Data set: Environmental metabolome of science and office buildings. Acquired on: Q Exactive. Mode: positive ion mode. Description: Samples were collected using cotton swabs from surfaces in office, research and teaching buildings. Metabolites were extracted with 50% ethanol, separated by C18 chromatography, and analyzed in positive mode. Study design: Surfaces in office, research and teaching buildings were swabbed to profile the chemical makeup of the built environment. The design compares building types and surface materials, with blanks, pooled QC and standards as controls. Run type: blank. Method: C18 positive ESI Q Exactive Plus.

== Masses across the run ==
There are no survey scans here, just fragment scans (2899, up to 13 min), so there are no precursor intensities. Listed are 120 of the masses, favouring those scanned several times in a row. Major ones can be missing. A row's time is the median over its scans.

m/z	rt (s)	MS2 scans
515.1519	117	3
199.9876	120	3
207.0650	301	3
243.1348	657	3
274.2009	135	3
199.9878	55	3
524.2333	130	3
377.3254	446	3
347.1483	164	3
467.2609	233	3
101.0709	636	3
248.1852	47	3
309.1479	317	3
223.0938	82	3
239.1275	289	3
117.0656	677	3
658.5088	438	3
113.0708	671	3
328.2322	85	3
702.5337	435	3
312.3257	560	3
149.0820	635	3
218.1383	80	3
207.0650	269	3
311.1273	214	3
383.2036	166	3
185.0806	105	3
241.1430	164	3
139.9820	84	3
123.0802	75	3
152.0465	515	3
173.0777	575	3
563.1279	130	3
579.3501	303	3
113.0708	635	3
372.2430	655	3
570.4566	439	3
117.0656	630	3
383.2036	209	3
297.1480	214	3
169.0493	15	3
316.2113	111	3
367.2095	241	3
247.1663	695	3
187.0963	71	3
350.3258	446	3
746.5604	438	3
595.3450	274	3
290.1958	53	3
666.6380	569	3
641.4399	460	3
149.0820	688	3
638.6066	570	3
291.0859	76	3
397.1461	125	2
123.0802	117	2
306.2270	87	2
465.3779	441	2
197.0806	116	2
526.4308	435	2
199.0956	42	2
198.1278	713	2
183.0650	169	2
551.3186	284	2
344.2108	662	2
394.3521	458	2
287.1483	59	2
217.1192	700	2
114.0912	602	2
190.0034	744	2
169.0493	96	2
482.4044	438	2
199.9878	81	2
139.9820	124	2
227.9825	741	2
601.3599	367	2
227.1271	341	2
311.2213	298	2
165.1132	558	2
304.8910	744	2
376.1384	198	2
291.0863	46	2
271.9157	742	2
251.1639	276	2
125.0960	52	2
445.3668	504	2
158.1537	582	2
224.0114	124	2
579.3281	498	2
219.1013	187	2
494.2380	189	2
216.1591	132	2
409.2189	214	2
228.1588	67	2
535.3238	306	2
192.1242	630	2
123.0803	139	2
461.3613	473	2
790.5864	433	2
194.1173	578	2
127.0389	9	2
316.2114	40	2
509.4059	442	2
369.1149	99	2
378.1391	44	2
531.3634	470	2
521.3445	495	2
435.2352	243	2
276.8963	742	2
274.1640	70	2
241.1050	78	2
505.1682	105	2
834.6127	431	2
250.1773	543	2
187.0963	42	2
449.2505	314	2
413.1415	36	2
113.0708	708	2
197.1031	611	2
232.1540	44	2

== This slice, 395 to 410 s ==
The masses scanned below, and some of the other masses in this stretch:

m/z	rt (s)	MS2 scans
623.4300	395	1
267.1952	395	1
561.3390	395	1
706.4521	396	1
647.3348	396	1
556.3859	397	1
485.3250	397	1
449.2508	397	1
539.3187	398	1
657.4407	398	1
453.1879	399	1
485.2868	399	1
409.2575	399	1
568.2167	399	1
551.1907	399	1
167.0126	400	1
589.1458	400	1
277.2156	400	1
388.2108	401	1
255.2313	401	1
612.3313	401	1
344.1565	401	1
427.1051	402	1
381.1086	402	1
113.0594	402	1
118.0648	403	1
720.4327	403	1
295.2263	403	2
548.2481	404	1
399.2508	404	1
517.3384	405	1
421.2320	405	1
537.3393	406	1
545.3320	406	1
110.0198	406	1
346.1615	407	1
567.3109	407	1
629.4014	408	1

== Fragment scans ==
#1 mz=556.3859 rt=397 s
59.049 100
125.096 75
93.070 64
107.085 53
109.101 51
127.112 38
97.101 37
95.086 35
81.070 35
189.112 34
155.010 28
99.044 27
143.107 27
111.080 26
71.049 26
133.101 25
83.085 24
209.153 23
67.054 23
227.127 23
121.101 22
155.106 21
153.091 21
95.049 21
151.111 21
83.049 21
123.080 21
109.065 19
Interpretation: Low-mass fragments fit 155.106 C9H15O2+, 153.091 C9H13O2+, 151.111 C10H15O+, 143.107 C8H15O2+, 133.101 C10H13+, 127.112 C8H15O+, 125.096 C8H13O+, 123.080 C8H11O+, 121.101 C9H13+, 111.080 C7H11O+, 109.101 C8H13+, 109.065 C7H9O+, 107.085 C8H11+, 99.044 C5H7O2+, 97.101 C7H13+, 95.086 C7H11+, 95.049 C6H7O+, 93.070 C7H9+, 83.085 C6H11+, 83.049 C5H7O+, 81.070 C6H9+, 71.049 C4H7O+, 67.054 C5H7+, 59.049 C3H7O+. No formula scored well. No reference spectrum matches.

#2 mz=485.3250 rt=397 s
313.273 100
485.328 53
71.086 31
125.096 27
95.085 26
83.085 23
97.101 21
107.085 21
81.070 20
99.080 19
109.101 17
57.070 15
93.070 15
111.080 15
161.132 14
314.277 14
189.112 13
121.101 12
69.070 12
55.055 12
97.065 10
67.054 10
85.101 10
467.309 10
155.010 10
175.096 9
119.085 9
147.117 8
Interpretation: Ion formula C30H45O5+; adduct and structure open. A better scan would help confirm this. Confidence 0.98.
Peaks:
- 485.328 precursor
- 313.273 C19H37O3+
- 189.112 C9H17O4+
- 175.096 C8H15O4+
- 161.132 C12H17+
- 147.117 C11H15+
- 125.096 C8H13O+
- 121.101 C9H13+
- 119.085 C9H11+
- 111.080 C7H11O+
- 109.101 C8H13+
- 107.085 C8H11+
- 99.080 C6H11O+
- 97.101 C7H13+
- 97.065 C6H9O+
- 95.085 C7H11+
- 93.070 C7H9+
- 85.101 C6H13+
- 83.085 C6H11+
- 81.070 C6H9+
- 71.086 C5H11+
- 69.070 C5H9+
- 67.054 C5H7+
- 57.070 C4H9+
- 55.055 C4H7+

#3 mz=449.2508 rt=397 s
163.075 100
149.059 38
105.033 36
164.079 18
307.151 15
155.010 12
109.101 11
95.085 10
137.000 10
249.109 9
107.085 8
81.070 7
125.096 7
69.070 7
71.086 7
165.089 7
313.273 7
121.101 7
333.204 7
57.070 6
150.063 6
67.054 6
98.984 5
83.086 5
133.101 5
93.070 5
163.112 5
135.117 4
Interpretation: Low-mass fragments fit 125.096 C8H13O+, 121.101 C9H13+, 109.101 C8H13+, 107.085 C8H11+, 95.085 C7H11+, 81.070 C6H9+, 71.086 C5H11+, 69.070 C5H9+, 67.054 C5H7+, 57.070 C4H9+. Ranked ion formulas (unconfirmed): C23H38NaO7+, score 0.19. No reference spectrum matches.

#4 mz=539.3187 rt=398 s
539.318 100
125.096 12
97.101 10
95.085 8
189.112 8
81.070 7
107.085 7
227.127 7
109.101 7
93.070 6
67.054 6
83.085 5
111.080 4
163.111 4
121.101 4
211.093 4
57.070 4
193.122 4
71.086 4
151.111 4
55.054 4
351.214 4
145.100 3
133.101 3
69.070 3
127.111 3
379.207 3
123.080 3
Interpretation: Low-mass fragments fit 145.100 C11H13+, 133.101 C10H13+, 127.111 C8H15O+, 125.096 C8H13O+, 123.080 C8H11O+, 121.101 C9H13+, 111.080 C7H11O+, 109.101 C8H13+, 107.085 C8H11+, 97.101 C7H13+, 95.085 C7H11+, 93.070 C7H9+, 83.085 C6H11+, 81.070 C6H9+, 71.086 C5H11+, 69.070 C5H9+, 67.054 C5H7+, 57.070 C4H9+, 55.054 C4H7+. No formula scored well. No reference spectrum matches.

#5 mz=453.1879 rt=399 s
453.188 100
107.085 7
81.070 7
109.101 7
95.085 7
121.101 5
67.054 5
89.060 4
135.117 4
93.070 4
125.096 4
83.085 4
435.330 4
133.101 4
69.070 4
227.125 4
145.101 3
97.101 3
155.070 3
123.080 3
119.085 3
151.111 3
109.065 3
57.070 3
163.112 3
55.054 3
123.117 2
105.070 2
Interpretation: C24H30NaO7+; most likely C24H30O7 as [M+Na]+. No structure assigned. A better scan would help confirm this. Confidence 0.77.
Peaks:
- 453.188 precursor
- 227.125 C10H20NaO4+
- 163.112 C11H15O+
- 155.070 C8H11O3+
- 151.111 C10H15O+
- 145.101 C11H13+
- 135.117 C10H15+
- 133.101 C10H13+
- 125.096 C8H13O+
- 123.117 C9H15+
- 123.080 C8H11O+
- 121.101 C9H13+
- 119.085 C9H11+
- 109.101 C8H13+
- 109.065 C7H9O+
- 107.085 C8H11+
- 105.070 C8H9+
- 97.101 C7H13+
- 95.085 C7H11+
- 93.070 C7H9+
- 83.085 C6H11+
- 81.070 C6H9+
- 69.070 C5H9+
- 67.054 C5H7+
- 57.070 C4H9+
- 55.054 C4H7+

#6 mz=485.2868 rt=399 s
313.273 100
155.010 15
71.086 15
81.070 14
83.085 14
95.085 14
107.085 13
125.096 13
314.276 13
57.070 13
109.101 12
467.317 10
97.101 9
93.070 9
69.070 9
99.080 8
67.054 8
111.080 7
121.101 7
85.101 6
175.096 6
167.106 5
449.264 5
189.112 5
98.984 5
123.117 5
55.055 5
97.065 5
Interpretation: Probably LPG 16:0, C22H45O9P, as [M+H]+. Confidence 0.75.
Peaks:
- 449.264 C22H42O7P+
- 313.273 C19H37O3+
- 189.112 C9H17O4+
- 175.096 C8H15O4+
- 167.106 C10H15O2+
- 155.010 C3H8O5P+
- 125.096 C8H13O+
- 123.117 C9H15+
- 121.101 C9H13+
- 111.080 C7H11O+
- 109.101 C8H13+
- 107.085 C8H11+
- 99.080 C6H11O+
- 98.984 H4O4P+
- 97.101 C7H13+
- 97.065 C6H9O+
- 95.085 C7H11+
- 93.070 C7H9+
- 85.101 C6H13+
- 83.085 C6H11+
- 81.070 C6H9+
- 71.086 C5H11+
- 69.070 C5H9+
- 67.054 C5H7+
- 57.070 C4H9+
- 55.055 C4H7+

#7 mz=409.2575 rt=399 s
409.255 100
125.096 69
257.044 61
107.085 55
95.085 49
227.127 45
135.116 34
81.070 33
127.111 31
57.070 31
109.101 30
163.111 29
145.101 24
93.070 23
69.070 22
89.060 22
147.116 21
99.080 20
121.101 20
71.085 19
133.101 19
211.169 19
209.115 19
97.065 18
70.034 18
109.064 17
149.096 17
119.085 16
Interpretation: Low-mass fragments fit 163.111 C11H15O+, 149.096 C10H13O+, 147.116 C11H15+, 145.101 C11H13+, 135.116 C10H15+, 133.101 C10H13+, 127.111 C8H15O+, 125.096 C8H13O+, 121.101 C9H13+, 119.085 C9H11+, 109.101 C8H13+, 109.064 C7H9O+, 107.085 C8H11+, 99.080 C6H11O+, 97.065 C6H9O+, 95.085 C7H11+, 93.070 C7H9+, 89.060 C4H9O2+, 81.070 C6H9+, 71.085 C5H11+, 69.070 C5H9+, 57.070 C4H9+. No formula scored well. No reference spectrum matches.

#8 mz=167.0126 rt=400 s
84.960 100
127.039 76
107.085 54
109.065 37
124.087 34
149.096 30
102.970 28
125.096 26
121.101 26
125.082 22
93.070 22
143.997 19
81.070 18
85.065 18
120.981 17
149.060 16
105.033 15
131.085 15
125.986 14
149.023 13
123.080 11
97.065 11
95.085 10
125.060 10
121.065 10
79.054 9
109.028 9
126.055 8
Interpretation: Reads as calcium adduct ion (CaC5H7N2O2+). A better scan would help confirm this. Confidence 0.87.

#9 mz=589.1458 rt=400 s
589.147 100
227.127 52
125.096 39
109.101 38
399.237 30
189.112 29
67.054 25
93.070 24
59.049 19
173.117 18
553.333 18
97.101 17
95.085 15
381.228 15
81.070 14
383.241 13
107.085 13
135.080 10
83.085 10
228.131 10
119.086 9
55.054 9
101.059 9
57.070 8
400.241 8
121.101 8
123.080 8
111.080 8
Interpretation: C30H30KO10+; most likely C30H30O10 as [M+K]+. No structure assigned. Confidence 0.85. Likely class: Benzene and substituted derivatives. This ion alone may not settle the call.
Peaks:
- 589.147 precursor
- 227.127 C12H19O4+
- 189.112 C9H17O4+
- 173.117 C9H17O3+
- 135.080 C9H11O+
- 125.096 C8H13O+
- 123.080 C8H11O+
- 121.101 C9H13+
- 119.086 C9H11+
- 111.080 C7H11O+
- 109.101 C8H13+
- 107.085 C8H11+
- 101.059 C5H9O2+
- 97.101 C7H13+
- 95.085 C7H11+
- 93.070 C7H9+
- 83.085 C6H11+
- 81.070 C6H9+
- 67.054 C5H7+
- 59.049 C3H7O+
- 57.070 C4H9+
- 55.054 C4H7+

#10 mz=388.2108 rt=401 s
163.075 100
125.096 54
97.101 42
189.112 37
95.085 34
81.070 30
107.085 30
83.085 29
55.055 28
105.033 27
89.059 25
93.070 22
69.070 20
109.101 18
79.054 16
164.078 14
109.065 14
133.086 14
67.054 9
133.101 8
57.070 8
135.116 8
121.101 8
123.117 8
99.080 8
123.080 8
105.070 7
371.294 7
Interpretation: Ion formula C22H30NO5+; adduct and structure open. A better scan would help confirm this. Confidence 0.92.
Peaks:
- 189.112 C9H17O4+
- 163.075 C10H11O2+
- 135.116 C10H15+
- 133.101 C10H13+
- 125.096 C8H13O+
- 123.117 C9H15+
- 123.080 C8H11O+
- 121.101 C9H13+
- 109.101 C8H13+
- 109.065 C7H9O+
- 107.085 C8H11+
- 105.070 C8H9+
- 105.033 C7H5O+
- 99.080 C6H11O+
- 97.101 C7H13+
- 95.085 C7H11+
- 93.070 C7H9+
- 83.085 C6H11+
- 81.070 C6H9+
- 79.054 C6H7+
- 69.070 C5H9+
- 67.054 C5H7+
- 57.070 C4H9+
- 55.055 C4H7+

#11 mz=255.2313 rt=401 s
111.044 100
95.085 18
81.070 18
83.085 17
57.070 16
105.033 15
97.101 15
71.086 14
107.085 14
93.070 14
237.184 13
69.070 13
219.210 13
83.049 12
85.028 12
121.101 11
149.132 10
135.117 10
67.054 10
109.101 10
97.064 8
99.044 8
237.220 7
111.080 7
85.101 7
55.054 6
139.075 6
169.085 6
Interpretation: Ion formula C16H31O2+; adduct and structure open. Confidence 1.00. Likely class: Fatty Acyls.
Peaks:
- 237.220 C16H29O+
- 219.210 C16H27+
- 135.117 C10H15+
- 121.101 C9H13+
- 111.080 C7H11O+
- 109.101 C8H13+
- 107.085 C8H11+
- 99.044 C5H7O2+
- 97.101 C7H13+
- 97.064 C6H9O+
- 95.085 C7H11+
- 93.070 C7H9+
- 85.101 C6H13+
- 85.028 C4H5O2+
- 83.085 C6H11+
- 83.049 C5H7O+
- 81.070 C6H9+
- 71.086 C5H11+
- 69.070 C5H9+
- 67.054 C5H7+
- 57.070 C4H9+
- 55.054 C4H7+

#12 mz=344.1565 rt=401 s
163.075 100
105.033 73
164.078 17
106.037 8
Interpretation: [M+H]+ of C20H22O5; best candidate, uncertain: Di(propylene glycol) dibenzoate, CC(COCC(C)OC(=O)c1ccccc1)OC(=O)c1ccccc1. Confidence 0.56. Likely class: Benzene and substituted derivatives. What was isolated is the M+1 isotope of that ion.

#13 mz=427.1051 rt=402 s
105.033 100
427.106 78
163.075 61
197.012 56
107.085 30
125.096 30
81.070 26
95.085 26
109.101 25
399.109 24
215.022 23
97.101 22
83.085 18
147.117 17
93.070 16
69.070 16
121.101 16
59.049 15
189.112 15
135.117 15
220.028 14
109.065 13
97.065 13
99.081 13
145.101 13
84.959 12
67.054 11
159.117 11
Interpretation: Neutral losses: CO to 399.109. Ranked ion formulas (unconfirmed): C19H23O9S+, score 0.61. If C19H23O9S+: peaks explained: 399.109 C18H23O8S+, 215.022 C5H11O7S+, 197.012 C5H9O6S+, 189.112 C9H17O4+, 163.075 C10H11O2+, 159.117 C12H15+, 147.117 C11H15+, 145.101 C11H13+, 135.117 C10H15+, 125.096 C8H13O+, 121.101 C9H13+, 109.101 C8H13+, 109.065 C7H9O+, 107.085 C8H11+, 105.033 C7H5O+, 99.081 C6H11O+, 97.101 C7H13+, 97.065 C6H9O+, 95.085 C7H11+, 93.070 C7H9+, 83.085 C6H11+, 81.070 C6H9+, 69.070 C5H9+, 67.054 C5H7+, 59.049 C3H7O+. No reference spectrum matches.

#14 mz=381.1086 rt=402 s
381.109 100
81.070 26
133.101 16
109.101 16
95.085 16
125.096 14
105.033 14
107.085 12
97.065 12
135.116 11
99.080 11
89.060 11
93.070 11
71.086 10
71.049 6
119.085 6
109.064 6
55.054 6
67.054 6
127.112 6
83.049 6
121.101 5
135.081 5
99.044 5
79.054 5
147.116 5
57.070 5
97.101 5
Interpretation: Formula C20H22O5 ([M+K]+), rings plus double bonds: 10. No structure assigned.
Peaks:
- 381.109 precursor
- 147.116 C11H15+
- 135.116 C10H15+
- 135.081 C9H11O+
- 133.101 C10H13+
- 127.112 C8H15O+
- 125.096 C8H13O+
- 121.101 C9H13+
- 119.085 C9H11+
- 109.101 C8H13+
- 109.064 C7H9O+
- 107.085 C8H11+
- 105.033 C7H5O+
- 99.080 C6H11O+
- 99.044 C5H7O2+
- 97.101 C7H13+
- 97.065 C6H9O+
- 95.085 C7H11+
- 93.070 C7H9+
- 83.049 C5H7O+
- 81.070 C6H9+
- 79.054 C6H7+
- 71.086 C5H11+
- 71.049 C4H7O+
- 67.054 C5H7+
- 57.070 C4H9+
- 55.054 C4H7+

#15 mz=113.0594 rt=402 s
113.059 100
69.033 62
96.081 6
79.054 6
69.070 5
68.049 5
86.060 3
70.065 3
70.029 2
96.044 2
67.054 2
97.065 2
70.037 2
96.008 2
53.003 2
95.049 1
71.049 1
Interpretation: [M+H-H2O]+ of C6H10O3; best candidate, uncertain: (Hydroxyethyl)methacrylate, C=C(C)C(=O)OCCO. Confidence 0.67.
Peaks:
- 113.059 precursor
- 69.070 C5H9+
- 69.033 C4H5O+
Structure candidates for C6H10O3 [M+H-H2O]+, most likely first:
- (Hydroxyethyl)methacrylate, C=C(C)C(=O)OCCO, p=67%
- none of these, p=33%

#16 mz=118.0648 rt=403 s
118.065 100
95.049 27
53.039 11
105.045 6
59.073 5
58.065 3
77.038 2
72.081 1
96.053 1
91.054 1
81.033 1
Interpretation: Tentative composition C8H8N+.

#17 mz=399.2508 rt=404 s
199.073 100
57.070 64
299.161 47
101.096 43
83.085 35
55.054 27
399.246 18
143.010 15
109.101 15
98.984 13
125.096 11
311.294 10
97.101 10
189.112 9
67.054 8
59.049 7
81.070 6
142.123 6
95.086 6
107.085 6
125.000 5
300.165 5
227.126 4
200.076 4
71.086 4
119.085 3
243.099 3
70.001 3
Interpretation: Likely Tri(butoxyethyl)phosphate, CCCCOCCOP(=O)(OCCOCCCC)OCCOCCCC (C18H39O7P, [M+H]+). Confidence 0.78. Likely class: Organic phosphoric acids and derivatives.
Peaks:
- 399.246 precursor
- 299.161 C12H28O6P+
- 199.073 C6H16O5P+
- 189.112 C9H17O4+
- 143.010 C2H8O5P+
- 125.096 C8H13O+
- 125.000 C2H6O4P+
- 109.101 C8H13+
- 107.085 C8H11+
- 101.096 C6H13O+
- 98.984 H4O4P+
- 97.101 C7H13+
- 95.086 C7H11+
- 83.085 C6H11+
- 81.070 C6H9+
- 67.054 C5H7+
- 59.049 C3H7O+
- 57.070 C4H9+
- 55.054 C4H7+
Structure candidates for C18H39O7P [M+H]+, most likely first:
- Tri(butoxyethyl)phosphate, CCCCOCCOP(=O)(OCCOCCCC)OCCOCCCC, p=78%
- none of these, p=22%

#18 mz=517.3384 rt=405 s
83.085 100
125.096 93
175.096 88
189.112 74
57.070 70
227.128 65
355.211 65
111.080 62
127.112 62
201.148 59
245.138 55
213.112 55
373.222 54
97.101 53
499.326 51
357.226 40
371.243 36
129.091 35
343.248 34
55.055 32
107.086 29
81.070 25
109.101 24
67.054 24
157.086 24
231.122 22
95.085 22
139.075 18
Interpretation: Tentative composition C27H49O9+.
Peaks:
- 499.326 C27H47O8+
- 373.222 C19H33O7+
- 371.243 C20H35O6+
- 357.226 C19H33O6+
- 355.211 C19H31O6+
- 343.248 C19H35O5+
- 245.138 C12H21O5+
- 231.122 C11H19O5+
- 227.128 C12H19O4+
- 213.112 C11H17O4+
- 201.148 C11H21O3+
- 189.112 C9H17O4+
- 175.096 C8H15O4+
- 157.086 C8H13O3+
- 139.075 C8H11O2+
- 129.091 C7H13O2+
- 127.112 C8H15O+
- 125.096 C8H13O+
- 111.080 C7H11O+
- 109.101 C8H13+
- 107.086 C8H11+
- 97.101 C7H13+
- 95.085 C7H11+
- 83.085 C6H11+
- 81.070 C6H9+
- 67.054 C5H7+
- 57.070 C4H9+
- 55.055 C4H7+

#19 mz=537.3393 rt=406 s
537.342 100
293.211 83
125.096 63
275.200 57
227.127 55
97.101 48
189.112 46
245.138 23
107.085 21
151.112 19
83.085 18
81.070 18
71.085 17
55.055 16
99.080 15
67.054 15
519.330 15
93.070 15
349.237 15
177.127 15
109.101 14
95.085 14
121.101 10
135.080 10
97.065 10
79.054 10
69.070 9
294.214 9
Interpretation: Tentative composition C28H50NaO8+. This ion alone may not settle the call. Confidence 0.72.
Peaks:
- 537.342 precursor
- 349.237 C21H33O4+
- 293.211 C18H29O3+
- 275.200 C18H27O2+
- 245.138 C12H21O5+
- 227.127 C12H19O4+
- 189.112 C9H17O4+
- 177.127 C12H17O+
- 151.112 C10H15O+
- 135.080 C9H11O+
- 125.096 C8H13O+
- 121.101 C9H13+
- 109.101 C8H13+
- 107.085 C8H11+
- 99.080 C6H11O+
- 97.101 C7H13+
- 97.065 C6H9O+
- 95.085 C7H11+
- 93.070 C7H9+
- 83.085 C6H11+
- 81.070 C6H9+
- 79.054 C6H7+
- 71.085 C5H11+
- 69.070 C5H9+
- 67.054 C5H7+
- 55.055 C4H7+

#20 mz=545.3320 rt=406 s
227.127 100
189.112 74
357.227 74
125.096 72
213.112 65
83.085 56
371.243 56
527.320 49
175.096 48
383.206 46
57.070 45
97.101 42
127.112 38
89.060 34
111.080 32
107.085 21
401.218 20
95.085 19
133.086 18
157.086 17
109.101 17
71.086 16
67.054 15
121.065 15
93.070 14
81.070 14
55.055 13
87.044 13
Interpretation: Tentative composition C28H49O10+.
Peaks:
- 527.320 C28H47O9+
- 383.206 C20H31O7+
- 371.243 C20H35O6+
- 357.227 C19H33O6+
- 227.127 C12H19O4+
- 213.112 C11H17O4+
- 189.112 C9H17O4+
- 175.096 C8H15O4+
- 157.086 C8H13O3+
- 133.086 C6H13O3+
- 127.112 C8H15O+
- 125.096 C8H13O+
- 121.065 C8H9O+
- 111.080 C7H11O+
- 109.101 C8H13+
- 107.085 C8H11+
- 97.101 C7H13+
- 95.085 C7H11+
- 93.070 C7H9+
- 89.060 C4H9O2+
- 87.044 C4H7O2+
- 83.085 C6H11+
- 81.070 C6H9+
- 71.086 C5H11+
- 67.054 C5H7+
- 57.070 C4H9+
- 55.055 C4H7+

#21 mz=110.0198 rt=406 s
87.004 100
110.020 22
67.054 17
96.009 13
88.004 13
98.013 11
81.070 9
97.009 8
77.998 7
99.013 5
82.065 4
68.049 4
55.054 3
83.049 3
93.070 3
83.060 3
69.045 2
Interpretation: No formula scored well. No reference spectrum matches.

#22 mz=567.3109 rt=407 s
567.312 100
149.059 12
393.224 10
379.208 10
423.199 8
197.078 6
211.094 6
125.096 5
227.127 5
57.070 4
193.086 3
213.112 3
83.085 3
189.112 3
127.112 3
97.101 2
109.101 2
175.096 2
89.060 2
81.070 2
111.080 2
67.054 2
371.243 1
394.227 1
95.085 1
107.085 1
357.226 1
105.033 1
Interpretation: Tentative composition C28H48NaO10+.
Peaks:
- 567.312 precursor
- 423.199 C20H32NaO8+
- 393.224 C20H34NaO6+
- 379.208 C19H32NaO6+
- 371.243 C20H35O6+
- 357.226 C19H33O6+
- 227.127 C12H19O4+
- 213.112 C11H17O4+
- 211.094 C9H16NaO4+
- 197.078 C8H14NaO4+
- 193.086 C11H13O3+
- 189.112 C9H17O4+
- 175.096 C8H15O4+
- 149.059 C9H9O2+
- 127.112 C8H15O+
- 125.096 C8H13O+
- 111.080 C7H11O+
- 109.101 C8H13+
- 107.085 C8H11+
- 105.033 C7H5O+
- 97.101 C7H13+
- 95.085 C7H11+
- 89.060 C4H9O2+
- 83.085 C6H11+
- 81.070 C6H9+
- 67.054 C5H7+
- 57.070 C4H9+

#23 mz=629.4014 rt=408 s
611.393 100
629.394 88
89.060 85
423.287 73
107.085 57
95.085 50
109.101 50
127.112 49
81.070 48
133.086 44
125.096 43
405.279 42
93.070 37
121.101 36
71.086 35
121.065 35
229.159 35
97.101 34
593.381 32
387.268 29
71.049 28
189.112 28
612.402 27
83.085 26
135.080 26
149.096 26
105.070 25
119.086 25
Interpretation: Neutral losses: 2 H2O to 593.381. Low-mass fragments fit 149.096 C10H13O+, 135.080 C9H11O+, 133.086 C6H13O3+, 127.112 C8H15O+, 125.096 C8H13O+, 121.101 C9H13+, 121.065 C8H9O+, 119.086 C9H11+, 109.101 C8H13+, 107.085 C8H11+, 105.070 C8H9+, 97.101 C7H13+, 95.085 C7H11+, 93.070 C7H9+, 89.060 C4H9O2+, 83.085 C6H11+, 81.070 C6H9+, 71.086 C5H11+, 71.049 C4H7O+. No formula scored well. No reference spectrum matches.

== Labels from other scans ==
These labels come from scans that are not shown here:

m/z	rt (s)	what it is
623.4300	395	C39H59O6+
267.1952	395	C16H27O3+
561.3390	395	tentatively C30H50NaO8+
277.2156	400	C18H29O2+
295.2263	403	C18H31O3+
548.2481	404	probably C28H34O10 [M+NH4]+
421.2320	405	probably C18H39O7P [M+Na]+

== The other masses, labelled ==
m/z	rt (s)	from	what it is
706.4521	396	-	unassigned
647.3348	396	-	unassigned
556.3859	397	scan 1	unassigned
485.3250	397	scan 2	probably C30H45O5+
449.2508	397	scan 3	unassigned
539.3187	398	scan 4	unassigned
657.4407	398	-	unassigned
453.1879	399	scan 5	probably C24H30O7 [M+Na]+
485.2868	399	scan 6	likely LPG 16:0, C22H45O9P [M+H]+
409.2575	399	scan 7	unassigned
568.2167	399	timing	probably [M+NH4]+ of the molecule that gives 589.1458 (C30H30O10)
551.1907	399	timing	probably [M+H]+ of the molecule that gives 589.1458 (C30H30O10)
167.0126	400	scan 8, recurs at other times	probably a calcium adduct ion (perhaps background, or a peak's tail)
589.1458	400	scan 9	probably C30H30O10 [M+K]+
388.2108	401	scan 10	probably C22H30NO5+
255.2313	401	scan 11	C16H31O2+
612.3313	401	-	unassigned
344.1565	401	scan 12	perhaps an isotope peak of C20H23O5+
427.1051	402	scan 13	unassigned
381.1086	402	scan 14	probably C20H22O5 [M+K]+
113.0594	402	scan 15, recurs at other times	tentatively (Hydroxyethyl)methacrylate, C6H10O3 [M+H-H2O]+, usually a lab contaminant (perhaps background, or a peak's tail)
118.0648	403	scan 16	tentatively C8H8N+
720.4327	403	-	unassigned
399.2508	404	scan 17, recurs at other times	likely Tri(butoxyethyl)phosphate, C18H39O7P [M+H]+, usually a lab contaminant (perhaps background, or a peak's tail)
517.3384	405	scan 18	tentatively C27H49O9+
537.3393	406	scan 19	tentatively C28H50NaO8+
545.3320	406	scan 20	tentatively C28H49O10+
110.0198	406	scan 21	unassigned
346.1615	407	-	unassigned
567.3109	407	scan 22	tentatively C28H48NaO10+
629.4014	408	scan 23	unassigned

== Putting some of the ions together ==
- At 400 s, 3 masses probably come from one molecule, C30H30O10: 589.1458 [M+K]+, 551.1907 [M+H]+ and 568.2167 [M+NH4]+.